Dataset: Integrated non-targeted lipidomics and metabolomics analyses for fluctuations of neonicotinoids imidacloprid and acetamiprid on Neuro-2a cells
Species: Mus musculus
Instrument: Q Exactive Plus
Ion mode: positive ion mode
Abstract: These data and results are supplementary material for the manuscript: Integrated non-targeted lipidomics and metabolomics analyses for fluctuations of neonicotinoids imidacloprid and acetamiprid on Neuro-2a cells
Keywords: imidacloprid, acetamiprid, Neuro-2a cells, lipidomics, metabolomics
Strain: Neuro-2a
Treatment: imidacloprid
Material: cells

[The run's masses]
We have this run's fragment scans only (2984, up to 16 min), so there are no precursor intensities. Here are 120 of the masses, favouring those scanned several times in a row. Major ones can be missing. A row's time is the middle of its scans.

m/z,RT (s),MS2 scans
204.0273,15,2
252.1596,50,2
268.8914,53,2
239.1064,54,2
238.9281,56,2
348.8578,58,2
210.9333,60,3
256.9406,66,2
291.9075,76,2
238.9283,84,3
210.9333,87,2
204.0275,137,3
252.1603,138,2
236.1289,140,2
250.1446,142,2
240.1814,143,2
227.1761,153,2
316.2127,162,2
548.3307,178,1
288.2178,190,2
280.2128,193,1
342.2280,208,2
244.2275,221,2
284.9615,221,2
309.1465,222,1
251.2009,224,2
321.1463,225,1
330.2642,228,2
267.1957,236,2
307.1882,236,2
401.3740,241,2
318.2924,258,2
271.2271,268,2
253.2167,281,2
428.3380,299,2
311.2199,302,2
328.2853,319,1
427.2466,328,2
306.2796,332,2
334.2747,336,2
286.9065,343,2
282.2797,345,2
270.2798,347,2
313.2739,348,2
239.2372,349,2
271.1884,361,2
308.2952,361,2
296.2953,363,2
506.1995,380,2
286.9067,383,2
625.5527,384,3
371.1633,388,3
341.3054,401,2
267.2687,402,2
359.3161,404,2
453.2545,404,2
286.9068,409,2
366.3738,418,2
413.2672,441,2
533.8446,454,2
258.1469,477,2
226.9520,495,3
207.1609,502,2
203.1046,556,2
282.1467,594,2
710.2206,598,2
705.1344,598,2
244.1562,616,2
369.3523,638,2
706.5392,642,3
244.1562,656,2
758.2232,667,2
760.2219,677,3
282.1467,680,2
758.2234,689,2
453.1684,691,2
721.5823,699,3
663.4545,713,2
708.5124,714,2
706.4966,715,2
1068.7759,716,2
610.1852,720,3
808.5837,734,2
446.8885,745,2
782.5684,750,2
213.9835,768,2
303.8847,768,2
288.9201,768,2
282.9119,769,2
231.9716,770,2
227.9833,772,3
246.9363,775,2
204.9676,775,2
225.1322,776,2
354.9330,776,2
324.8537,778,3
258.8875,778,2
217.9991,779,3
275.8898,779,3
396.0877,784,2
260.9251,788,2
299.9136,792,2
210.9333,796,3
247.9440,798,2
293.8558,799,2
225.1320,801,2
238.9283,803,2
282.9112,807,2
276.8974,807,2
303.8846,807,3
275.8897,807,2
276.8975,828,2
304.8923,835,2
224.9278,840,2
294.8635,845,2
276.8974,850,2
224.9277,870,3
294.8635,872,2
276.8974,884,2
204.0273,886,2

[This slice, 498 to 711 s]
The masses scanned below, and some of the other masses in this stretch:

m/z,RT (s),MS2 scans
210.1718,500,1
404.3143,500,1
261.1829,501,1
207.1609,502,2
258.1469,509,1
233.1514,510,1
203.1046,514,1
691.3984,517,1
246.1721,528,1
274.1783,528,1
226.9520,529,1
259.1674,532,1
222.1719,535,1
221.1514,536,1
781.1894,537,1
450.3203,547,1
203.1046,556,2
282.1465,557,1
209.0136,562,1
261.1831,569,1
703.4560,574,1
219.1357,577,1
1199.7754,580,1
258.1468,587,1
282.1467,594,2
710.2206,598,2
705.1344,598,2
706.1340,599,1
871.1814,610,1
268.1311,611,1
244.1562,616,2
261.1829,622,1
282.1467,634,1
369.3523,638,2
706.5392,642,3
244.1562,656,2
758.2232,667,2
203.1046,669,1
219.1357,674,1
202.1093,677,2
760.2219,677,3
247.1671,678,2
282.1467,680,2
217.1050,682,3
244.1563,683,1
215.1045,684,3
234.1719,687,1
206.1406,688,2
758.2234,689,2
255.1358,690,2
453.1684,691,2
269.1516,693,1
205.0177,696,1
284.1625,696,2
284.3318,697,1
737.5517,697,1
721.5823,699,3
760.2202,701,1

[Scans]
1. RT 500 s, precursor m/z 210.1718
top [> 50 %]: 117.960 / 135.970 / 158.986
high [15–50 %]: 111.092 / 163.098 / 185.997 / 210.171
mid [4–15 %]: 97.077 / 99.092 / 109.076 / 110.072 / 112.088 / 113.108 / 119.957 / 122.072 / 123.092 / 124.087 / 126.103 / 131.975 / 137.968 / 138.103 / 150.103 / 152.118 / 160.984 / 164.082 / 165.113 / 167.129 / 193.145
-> Precursor loses NH3 to 193.145. By mass alone: 150.103 C8H12N3+, 138.103 C7H12N3+, 126.103 C6H12N3+, 124.087 C6H10N3+, 123.092 C7H11N2+, 122.072 C6H8N3+, 113.108 C6H13N2+, 112.088 C5H10N3+, 111.092 C6H11N2+, 110.072 C5H8N3+, 109.076 C6H9N2+, 99.092 C5H11N2+, 97.077 C5H9N2+.

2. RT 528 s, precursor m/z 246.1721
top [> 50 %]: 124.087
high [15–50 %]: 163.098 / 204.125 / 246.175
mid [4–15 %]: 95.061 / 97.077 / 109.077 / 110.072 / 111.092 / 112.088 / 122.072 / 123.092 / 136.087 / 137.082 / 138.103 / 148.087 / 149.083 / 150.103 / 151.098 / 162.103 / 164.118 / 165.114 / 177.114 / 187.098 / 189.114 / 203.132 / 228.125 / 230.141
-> Precursor loses C3H6 to 204.125, C3H9N to 187.098. By mass alone: 162.103 C9H12N3+, 150.103 C8H12N3+, 148.087 C8H10N3+, 138.103 C7H12N3+, 136.087 C7H10N3+, 124.087 C6H10N3+, 123.092 C7H11N2+, 122.072 C6H8N3+, 112.088 C5H10N3+, 111.092 C6H11N2+, 110.072 C5H8N3+, 109.077 C6H9N2+, 97.077 C5H9N2+, 95.061 C5H7N2+. Ranked ion formulas (unconfirmed): C13H20N5+, score 0.37.

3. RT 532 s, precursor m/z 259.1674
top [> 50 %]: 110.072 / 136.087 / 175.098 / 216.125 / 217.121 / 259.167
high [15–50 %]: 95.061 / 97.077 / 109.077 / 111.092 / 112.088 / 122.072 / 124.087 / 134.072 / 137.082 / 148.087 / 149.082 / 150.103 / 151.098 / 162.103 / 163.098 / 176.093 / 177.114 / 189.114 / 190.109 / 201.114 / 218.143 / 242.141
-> Best ion formula, uncertain: C13H19N6+. This ion alone may not settle the call.
Peak formulas, by exact mass: m/z 95.061 C5H7N2+ (C8H12N4 lost); m/z 97.077 C5H9N2+ (C8H10N4 lost); m/z 109.077 C6H9N2+ (C7H10N4 lost); m/z 110.072 C5H8N3+ (C8H11N3 lost); m/z 111.092 C6H11N2+ (C7H8N4 lost); m/z 112.088 C5H10N3+ (C8H9N3 lost); m/z 122.072 C6H8N3+ (C7H11N3 lost); m/z 124.087 C6H10N3+ (C7H9N3 lost); m/z 134.072 C7H8N3+ (C6H11N3 lost); m/z 136.087 C7H10N3+ (C6H9N3 lost); m/z 137.082 C6H9N4+ (C7H10N2 lost); m/z 148.087 C8H10N3+ (C5H9N3 lost); m/z 149.082 C7H9N4+ (C6H10N2 lost); m/z 150.103 C8H12N3+ (C5H7N3 lost); m/z 151.098 C7H11N4+ (C6H8N2 lost); m/z 162.103 C9H12N3+ (C4H7N3 lost); m/z 163.098 C8H11N4+ (C5H8N2 lost); m/z 175.098 C9H11N4+ (C4H8N2 lost); m/z 189.114 C10H13N4+ (C3H6N2 lost); m/z 190.109 C9H12N5+ (C4H7N lost); m/z 201.114 C11H13N4+ (C2H6N2 lost); m/z 216.125 C11H14N5+ (C2H5N lost); m/z 217.121 C10H13N6+ (C3H6 lost); m/z 242.141 C13H16N5+ (NH3 lost); m/z 259.167 C13H19N6+ (precursor)

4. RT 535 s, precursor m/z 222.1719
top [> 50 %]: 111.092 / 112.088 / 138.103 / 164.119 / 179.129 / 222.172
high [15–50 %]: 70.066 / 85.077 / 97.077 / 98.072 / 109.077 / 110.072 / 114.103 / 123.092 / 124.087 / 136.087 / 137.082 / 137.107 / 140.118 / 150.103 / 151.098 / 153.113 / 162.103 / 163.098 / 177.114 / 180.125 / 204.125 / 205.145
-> Best ion formula, uncertain: C11H20N5+. The call may need more than this one scan.
Peak formulas, by exact mass: m/z 70.066 C4H8N+ (C7H12N4 lost); m/z 85.077 C4H9N2+ (C7H11N3 lost); m/z 97.077 C5H9N2+ (C6H11N3 lost); m/z 98.072 C4H8N3+ (C7H12N2 lost); m/z 109.077 C6H9N2+ (C5H11N3 lost); m/z 110.072 C5H8N3+ (C6H12N2 lost); m/z 111.092 C6H11N2+ (C5H9N3 lost); m/z 112.088 C5H10N3+ (C6H10N2 lost); m/z 114.103 C5H12N3+ (C6H8N2 lost); m/z 123.092 C7H11N2+ (C4H9N3 lost); m/z 124.087 C6H10N3+ (C5H10N2 lost); m/z 136.087 C7H10N3+ (C4H10N2 lost); m/z 137.082 C6H9N4+ (C5H11N lost); m/z 137.107 C8H13N2+ (C3H7N3 lost); m/z 138.103 C7H12N3+ (C4H8N2 lost); m/z 140.118 C7H14N3+ (C4H6N2 lost); m/z 150.103 C8H12N3+ (C3H8N2 lost); m/z 151.098 C7H11N4+ (C4H9N lost); m/z 153.113 C7H13N4+ (C4H7N lost); m/z 162.103 C9H12N3+ (C2H8N2 lost); m/z 163.098 C8H11N4+ (C3H9N lost); m/z 164.119 C9H14N3+ (C2H6N2 lost); m/z 179.129 C9H15N4+ (C2H5N lost); m/z 180.125 C8H14N5+ (C3H6 lost); m/z 205.145 C11H17N4+ (NH3 lost); m/z 222.172 C11H20N5+ (precursor)

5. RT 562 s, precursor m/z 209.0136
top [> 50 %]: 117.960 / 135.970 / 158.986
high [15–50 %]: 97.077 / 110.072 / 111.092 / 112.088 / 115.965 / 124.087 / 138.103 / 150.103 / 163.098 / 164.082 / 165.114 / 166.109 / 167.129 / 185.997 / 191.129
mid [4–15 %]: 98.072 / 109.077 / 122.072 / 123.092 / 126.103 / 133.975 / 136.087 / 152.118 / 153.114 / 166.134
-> Not annotated.

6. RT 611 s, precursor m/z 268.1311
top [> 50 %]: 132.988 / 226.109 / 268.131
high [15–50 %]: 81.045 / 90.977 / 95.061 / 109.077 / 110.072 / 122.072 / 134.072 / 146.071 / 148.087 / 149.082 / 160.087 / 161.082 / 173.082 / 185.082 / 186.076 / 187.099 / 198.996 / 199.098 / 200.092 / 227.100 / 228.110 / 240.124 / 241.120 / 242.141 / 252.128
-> Precursor loses HCN to 241.120. By mass alone: 148.087 C8H10N3+, 134.072 C7H8N3+, 122.072 C6H8N3+, 110.072 C5H8N3+, 109.077 C6H9N2+, 95.061 C5H7N2+, 81.045 C4H5N2+.

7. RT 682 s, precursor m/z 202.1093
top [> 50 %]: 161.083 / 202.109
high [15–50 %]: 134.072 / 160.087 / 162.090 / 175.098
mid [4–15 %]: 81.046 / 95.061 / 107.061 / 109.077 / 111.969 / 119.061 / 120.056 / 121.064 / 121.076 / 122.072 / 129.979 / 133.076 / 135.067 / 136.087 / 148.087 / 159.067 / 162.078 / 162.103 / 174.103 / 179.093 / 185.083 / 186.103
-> The ion is C10H12N5+. A better scan would help confirm this.
Peak formulas, by exact mass: m/z 81.046 C4H5N2+ (C6H7N3 lost); m/z 95.061 C5H7N2+ (C5H5N3 lost); m/z 107.061 C6H7N2+ (C4H5N3 lost); m/z 109.077 C6H9N2+ (C4H3N3 lost); m/z 119.061 C7H7N2+ (C3H5N3 lost); m/z 120.056 C6H6N3+ (C4H6N2 lost); m/z 121.076 C7H9N2+ (C3H3N3 lost); m/z 122.072 C6H8N3+ (C4H4N2 lost); m/z 133.076 C8H9N2+ (C2H3N3 lost); m/z 134.072 C7H8N3+ (C3H4N2 lost); m/z 135.067 C6H7N4+ (C4H5N lost); m/z 136.087 C7H10N3+ (C3H2N2 lost); m/z 148.087 C8H10N3+ (C2H2N2 lost); m/z 159.067 C8H7N4+ (C2H5N lost); m/z 160.087 C9H10N3+ (CH2N2 lost); m/z 161.083 C8H9N4+ (C2H3N lost); m/z 162.078 C7H8N5+ (C3H4 lost); m/z 162.090 C8H10N4+•; m/z 162.103 C9H12N3+ (CN2 lost); m/z 175.098 C9H11N4+ (HCN lost); m/z 185.083 C10H9N4+ (NH3 lost); m/z 202.109 C10H12N5+ (precursor)

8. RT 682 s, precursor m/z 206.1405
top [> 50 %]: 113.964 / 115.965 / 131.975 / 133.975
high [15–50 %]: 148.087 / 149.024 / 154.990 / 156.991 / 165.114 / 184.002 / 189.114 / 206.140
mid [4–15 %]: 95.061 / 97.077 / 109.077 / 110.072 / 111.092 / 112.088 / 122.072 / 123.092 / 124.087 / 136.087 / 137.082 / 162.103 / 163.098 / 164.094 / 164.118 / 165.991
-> Best ion formula, uncertain: C10H16N5+. The call may need more than this one scan. Much of the strong signal is not assigned to this ion.

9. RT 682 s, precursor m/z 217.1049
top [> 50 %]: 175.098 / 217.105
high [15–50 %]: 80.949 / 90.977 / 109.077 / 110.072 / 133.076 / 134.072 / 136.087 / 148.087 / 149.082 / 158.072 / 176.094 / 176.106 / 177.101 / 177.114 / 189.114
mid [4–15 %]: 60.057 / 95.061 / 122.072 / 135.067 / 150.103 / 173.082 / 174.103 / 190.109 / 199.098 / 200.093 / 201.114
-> By mass alone: 150.103 C8H12N3+, 148.087 C8H10N3+, 136.087 C7H10N3+, 134.072 C7H8N3+, 133.076 C8H9N2+, 122.072 C6H8N3+, 110.072 C5H8N3+, 109.077 C6H9N2+, 95.061 C5H7N2+.

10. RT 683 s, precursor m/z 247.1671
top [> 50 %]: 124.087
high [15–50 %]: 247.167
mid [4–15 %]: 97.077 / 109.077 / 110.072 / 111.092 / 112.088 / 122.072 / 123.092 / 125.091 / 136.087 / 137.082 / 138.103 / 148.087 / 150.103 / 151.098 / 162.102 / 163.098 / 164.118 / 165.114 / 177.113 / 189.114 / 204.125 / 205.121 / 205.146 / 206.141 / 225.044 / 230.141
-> Best ion formula, uncertain: C12H19N6+. A better scan would help confirm this.
Peak formulas, by exact mass: m/z 97.077 C5H9N2+ (C7H10N4 lost); m/z 109.077 C6H9N2+ (C6H10N4 lost); m/z 110.072 C5H8N3+ (C7H11N3 lost); m/z 111.092 C6H11N2+ (C6H8N4 lost); m/z 112.088 C5H10N3+ (C7H9N3 lost); m/z 122.072 C6H8N3+ (C6H11N3 lost); m/z 123.092 C7H11N2+ (C5H8N4 lost); m/z 124.087 C6H10N3+ (C6H9N3 lost); m/z 136.087 C7H10N3+ (C5H9N3 lost); m/z 137.082 C6H9N4+ (C6H10N2 lost); m/z 138.103 C7H12N3+ (C5H7N3 lost); m/z 148.087 C8H10N3+ (C4H9N3 lost); m/z 150.103 C8H12N3+ (C4H7N3 lost); m/z 151.098 C7H11N4+ (C5H8N2 lost); m/z 162.102 C9H12N3+ (C3H7N3 lost); m/z 163.098 C8H11N4+ (C4H8N2 lost); m/z 164.118 C9H14N3+ (C3H5N3 lost); m/z 165.114 C8H13N4+ (C4H6N2 lost); m/z 189.114 C10H13N4+ (C2H6N2 lost); m/z 204.125 C10H14N5+ (C2H5N lost); m/z 205.121 C9H13N6+ (C3H6 lost); m/z 205.146 C11H17N4+ (CH2N2 lost); m/z 206.141 C10H16N5+ (C2H3N lost); m/z 230.141 C12H16N5+ (NH3 lost); m/z 247.167 C12H19N6+ (precursor)

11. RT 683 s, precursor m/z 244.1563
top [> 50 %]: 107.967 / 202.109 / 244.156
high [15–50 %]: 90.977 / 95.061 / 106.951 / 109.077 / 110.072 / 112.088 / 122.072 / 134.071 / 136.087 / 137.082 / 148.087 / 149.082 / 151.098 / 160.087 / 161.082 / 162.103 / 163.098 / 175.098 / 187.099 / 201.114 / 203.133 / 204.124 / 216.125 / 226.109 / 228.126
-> Precursor loses C2H4 to 216.125, C3H6 to 202.109. By mass alone: 162.103 C9H12N3+, 160.087 C9H10N3+, 148.087 C8H10N3+, 136.087 C7H10N3+, 134.071 C7H8N3+, 122.072 C6H8N3+, 112.088 C5H10N3+, 110.072 C5H8N3+, 109.077 C6H9N2+, 95.061 C5H7N2+.

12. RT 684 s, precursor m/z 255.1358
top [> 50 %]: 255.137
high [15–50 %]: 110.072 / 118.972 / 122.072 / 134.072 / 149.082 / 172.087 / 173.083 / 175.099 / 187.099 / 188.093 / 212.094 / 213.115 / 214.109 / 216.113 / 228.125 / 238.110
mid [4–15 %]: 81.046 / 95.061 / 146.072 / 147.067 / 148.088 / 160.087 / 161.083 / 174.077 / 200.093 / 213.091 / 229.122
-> Precursor loses NH3 to 238.110, HCN to 228.125. Ranked ion formulas (unconfirmed): C13H15N6+, score 0.69. Top candidate: [M+H]+ of C13H14N6. Under C13H15N6+: fragment formulas: 238.110 C13H12N5+, 228.125 C12H14N5+, 214.109 C11H12N5+, 213.115 C12H13N4+, 212.094 C11H10N5+, 188.093 C9H10N5+, 187.099 C10H11N4+, 175.099 C9H11N4+, 174.077 C8H8N5+, 173.083 C9H9N4+, 172.087 C10H10N3+, 161.083 C8H9N4+, 160.087 C9H10N3+, 149.082 C7H9N4+, 148.088 C8H10N3+, 147.067 C7H7N4+, 146.072 C8H8N3+, 134.072 C7H8N3+, 122.072 C6H8N3+, 110.072 C5H8N3+, 95.061 C5H7N2+, 81.046 C4H5N2+.

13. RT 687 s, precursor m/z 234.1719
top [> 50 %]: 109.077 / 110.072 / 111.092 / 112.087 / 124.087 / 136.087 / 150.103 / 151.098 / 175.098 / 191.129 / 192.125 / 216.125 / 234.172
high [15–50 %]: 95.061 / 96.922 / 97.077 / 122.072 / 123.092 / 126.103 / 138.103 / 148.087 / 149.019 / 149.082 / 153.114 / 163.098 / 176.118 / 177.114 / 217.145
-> Precursor loses NH3 to 217.145, C3H6 to 192.125, C3H9N to 175.098. Ranked ion formulas (unconfirmed): C12H20N5+, score 0.51. Under C12H20N5+: assigned ions: 217.145 C12H17N4+, 192.125 C9H14N5+, 191.129 C10H15N4+, 176.118 C10H14N3+, 175.098 C9H11N4+, 163.098 C8H11N4+, 153.114 C7H13N4+, 151.098 C7H11N4+, 150.103 C8H12N3+, 149.082 C7H9N4+, 148.087 C8H10N3+, 138.103 C7H12N3+, 136.087 C7H10N3+, 126.103 C6H12N3+, 124.087 C6H10N3+, 123.092 C7H11N2+, 122.072 C6H8N3+, 112.087 C5H10N3+, 111.092 C6H11N2+, 110.072 C5H8N3+, 109.077 C6H9N2+, 97.077 C5H9N2+, 95.061 C5H7N2+.

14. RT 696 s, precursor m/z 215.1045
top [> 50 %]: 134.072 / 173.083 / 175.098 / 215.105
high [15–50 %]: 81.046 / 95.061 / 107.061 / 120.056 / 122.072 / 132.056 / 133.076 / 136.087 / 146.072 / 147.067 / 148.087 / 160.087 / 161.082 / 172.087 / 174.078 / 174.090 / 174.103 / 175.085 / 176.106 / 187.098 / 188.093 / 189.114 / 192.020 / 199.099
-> Best ion formula, uncertain: C10H11N6+. The call may need more than this one scan.
Peak formulas, by exact mass: m/z 81.046 C4H5N2+ (C6H6N4 lost); m/z 95.061 C5H7N2+ (C5H4N4 lost); m/z 107.061 C6H7N2+ (C4H4N4 lost); m/z 120.056 C6H6N3+ (C4H5N3 lost); m/z 122.072 C6H8N3+ (C4H3N3 lost); m/z 132.056 C7H6N3+ (C3H5N3 lost); m/z 133.076 C8H9N2+ (C2H2N4 lost); m/z 134.072 C7H8N3+ (C3H3N3 lost); m/z 146.072 C8H8N3+ (C2H3N3 lost); m/z 147.067 C7H7N4+ (C3H4N2 lost); m/z 148.087 C8H10N3+ (C2HN3 lost); m/z 160.087 C9H10N3+ (CHN3 lost); m/z 161.082 C8H9N4+ (C2H2N2 lost); m/z 173.083 C9H9N4+ (CH2N2 lost); m/z 174.078 C8H8N5+ (C2H3N lost); m/z 174.090 C9H10N4+•; m/z 175.085 C8H9N5+•; m/z 175.098 C9H11N4+ (CN2 lost); m/z 188.093 C9H10N5+ (HCN lost); m/z 215.105 C10H11N6+ (precursor)

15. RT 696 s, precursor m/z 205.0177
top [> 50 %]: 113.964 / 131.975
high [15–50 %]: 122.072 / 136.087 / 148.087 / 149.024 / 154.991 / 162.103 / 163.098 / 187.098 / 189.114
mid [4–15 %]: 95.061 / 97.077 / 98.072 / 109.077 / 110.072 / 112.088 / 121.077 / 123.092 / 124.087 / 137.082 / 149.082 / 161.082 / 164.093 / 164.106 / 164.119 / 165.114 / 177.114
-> Reads as iron adduct ion (FeC7H9N4+). A better scan would help confirm this.

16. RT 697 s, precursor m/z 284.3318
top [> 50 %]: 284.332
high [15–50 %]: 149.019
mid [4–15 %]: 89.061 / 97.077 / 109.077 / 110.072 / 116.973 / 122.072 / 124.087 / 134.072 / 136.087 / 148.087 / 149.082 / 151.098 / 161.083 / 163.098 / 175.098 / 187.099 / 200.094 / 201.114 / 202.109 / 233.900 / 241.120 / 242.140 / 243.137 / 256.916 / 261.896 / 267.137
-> No annotation.

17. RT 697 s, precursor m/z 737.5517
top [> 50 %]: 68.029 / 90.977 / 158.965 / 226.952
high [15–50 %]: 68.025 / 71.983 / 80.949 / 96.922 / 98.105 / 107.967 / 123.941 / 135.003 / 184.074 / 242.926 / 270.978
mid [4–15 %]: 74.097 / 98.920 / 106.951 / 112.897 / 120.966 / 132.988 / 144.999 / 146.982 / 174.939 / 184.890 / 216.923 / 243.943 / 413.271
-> By mass alone: 74.097 C4H12N+, 68.025 C2H2N3+.

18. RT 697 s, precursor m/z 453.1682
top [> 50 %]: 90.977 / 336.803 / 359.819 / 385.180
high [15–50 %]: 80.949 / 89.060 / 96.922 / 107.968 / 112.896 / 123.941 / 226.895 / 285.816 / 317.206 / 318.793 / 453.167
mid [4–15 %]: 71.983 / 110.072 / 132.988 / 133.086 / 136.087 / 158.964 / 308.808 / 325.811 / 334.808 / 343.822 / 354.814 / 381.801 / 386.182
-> By mass alone: 136.087 C7H10N3+, 133.086 C6H13O3+, 110.072 C5H8N3+, 89.060 C4H9O2+.

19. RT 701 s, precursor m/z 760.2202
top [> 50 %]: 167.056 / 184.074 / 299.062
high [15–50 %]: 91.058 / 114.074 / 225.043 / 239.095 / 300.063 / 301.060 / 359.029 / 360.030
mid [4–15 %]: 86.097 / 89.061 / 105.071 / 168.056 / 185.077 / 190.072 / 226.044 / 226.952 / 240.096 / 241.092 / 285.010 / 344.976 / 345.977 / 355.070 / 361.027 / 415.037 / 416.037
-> Likely siloxane background ion.

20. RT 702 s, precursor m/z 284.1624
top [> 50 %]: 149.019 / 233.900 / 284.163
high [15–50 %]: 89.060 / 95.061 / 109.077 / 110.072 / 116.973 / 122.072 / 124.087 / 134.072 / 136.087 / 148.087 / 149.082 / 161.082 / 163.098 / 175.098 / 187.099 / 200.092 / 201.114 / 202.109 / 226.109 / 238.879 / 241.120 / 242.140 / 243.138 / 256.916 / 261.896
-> By mass alone: 148.087 C8H10N3+, 136.087 C7H10N3+, 134.072 C7H8N3+, 124.087 C6H10N3+, 122.072 C6H8N3+, 110.072 C5H8N3+, 109.077 C6H9N2+, 95.061 C5H7N2+, 89.060 C4H9O2+.

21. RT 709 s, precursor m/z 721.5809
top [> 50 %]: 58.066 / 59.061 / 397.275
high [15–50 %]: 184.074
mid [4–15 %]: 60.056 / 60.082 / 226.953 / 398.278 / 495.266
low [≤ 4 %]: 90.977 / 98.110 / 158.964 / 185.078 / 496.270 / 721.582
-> By mass alone: 60.082 C3H10N+, 59.061 C2H7N2+, 58.066 C3H8N+.

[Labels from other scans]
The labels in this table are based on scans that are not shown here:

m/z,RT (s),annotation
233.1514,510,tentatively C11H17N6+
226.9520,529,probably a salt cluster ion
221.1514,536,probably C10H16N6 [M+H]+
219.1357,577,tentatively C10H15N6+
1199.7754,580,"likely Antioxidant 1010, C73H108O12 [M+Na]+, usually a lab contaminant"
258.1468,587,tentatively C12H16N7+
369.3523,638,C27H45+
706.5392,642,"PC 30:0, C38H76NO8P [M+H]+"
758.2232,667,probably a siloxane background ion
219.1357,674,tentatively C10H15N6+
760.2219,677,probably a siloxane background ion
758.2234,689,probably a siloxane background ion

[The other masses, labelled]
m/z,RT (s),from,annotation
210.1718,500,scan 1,unknown
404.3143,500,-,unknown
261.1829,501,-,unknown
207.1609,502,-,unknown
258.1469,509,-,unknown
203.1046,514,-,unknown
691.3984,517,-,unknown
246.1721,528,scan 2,unknown
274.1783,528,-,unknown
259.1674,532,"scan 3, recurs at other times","tentatively C13H19N6+ (perhaps background, or a peak's tail)"
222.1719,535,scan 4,tentatively C11H20N5+
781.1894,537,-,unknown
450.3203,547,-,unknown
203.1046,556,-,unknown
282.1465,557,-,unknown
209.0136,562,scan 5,unknown
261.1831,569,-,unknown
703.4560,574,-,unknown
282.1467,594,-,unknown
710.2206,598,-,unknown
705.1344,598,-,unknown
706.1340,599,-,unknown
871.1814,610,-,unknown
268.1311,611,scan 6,unknown
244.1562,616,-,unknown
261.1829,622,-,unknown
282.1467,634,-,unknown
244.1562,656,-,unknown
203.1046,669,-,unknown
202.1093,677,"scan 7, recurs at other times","probably C10H12N5+ (perhaps background, or a peak's tail)"
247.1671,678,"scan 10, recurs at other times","tentatively C12H19N6+ (perhaps background, or a peak's tail)"
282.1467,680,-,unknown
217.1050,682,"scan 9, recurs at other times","unknown (perhaps background, or a peak's tail)"
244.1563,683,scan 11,unknown
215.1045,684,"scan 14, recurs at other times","tentatively C10H11N6+ (perhaps background, or a peak's tail)"
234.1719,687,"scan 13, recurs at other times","unknown (perhaps background, or a peak's tail)"
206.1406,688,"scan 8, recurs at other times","tentatively C10H16N5+ (the spectrum may be mixed) (perhaps background, or a peak's tail)"
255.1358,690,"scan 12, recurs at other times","unknown (perhaps background, or a peak's tail)"
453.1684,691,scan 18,unknown
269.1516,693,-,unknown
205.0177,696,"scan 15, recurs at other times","probably an iron adduct ion (perhaps background, or a peak's tail)"
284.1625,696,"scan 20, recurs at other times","unknown (perhaps background, or a peak's tail)"
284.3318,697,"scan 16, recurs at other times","unknown (perhaps background, or a peak's tail)"
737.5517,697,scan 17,unknown
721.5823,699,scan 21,unknown
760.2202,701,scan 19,probably a siloxane background ion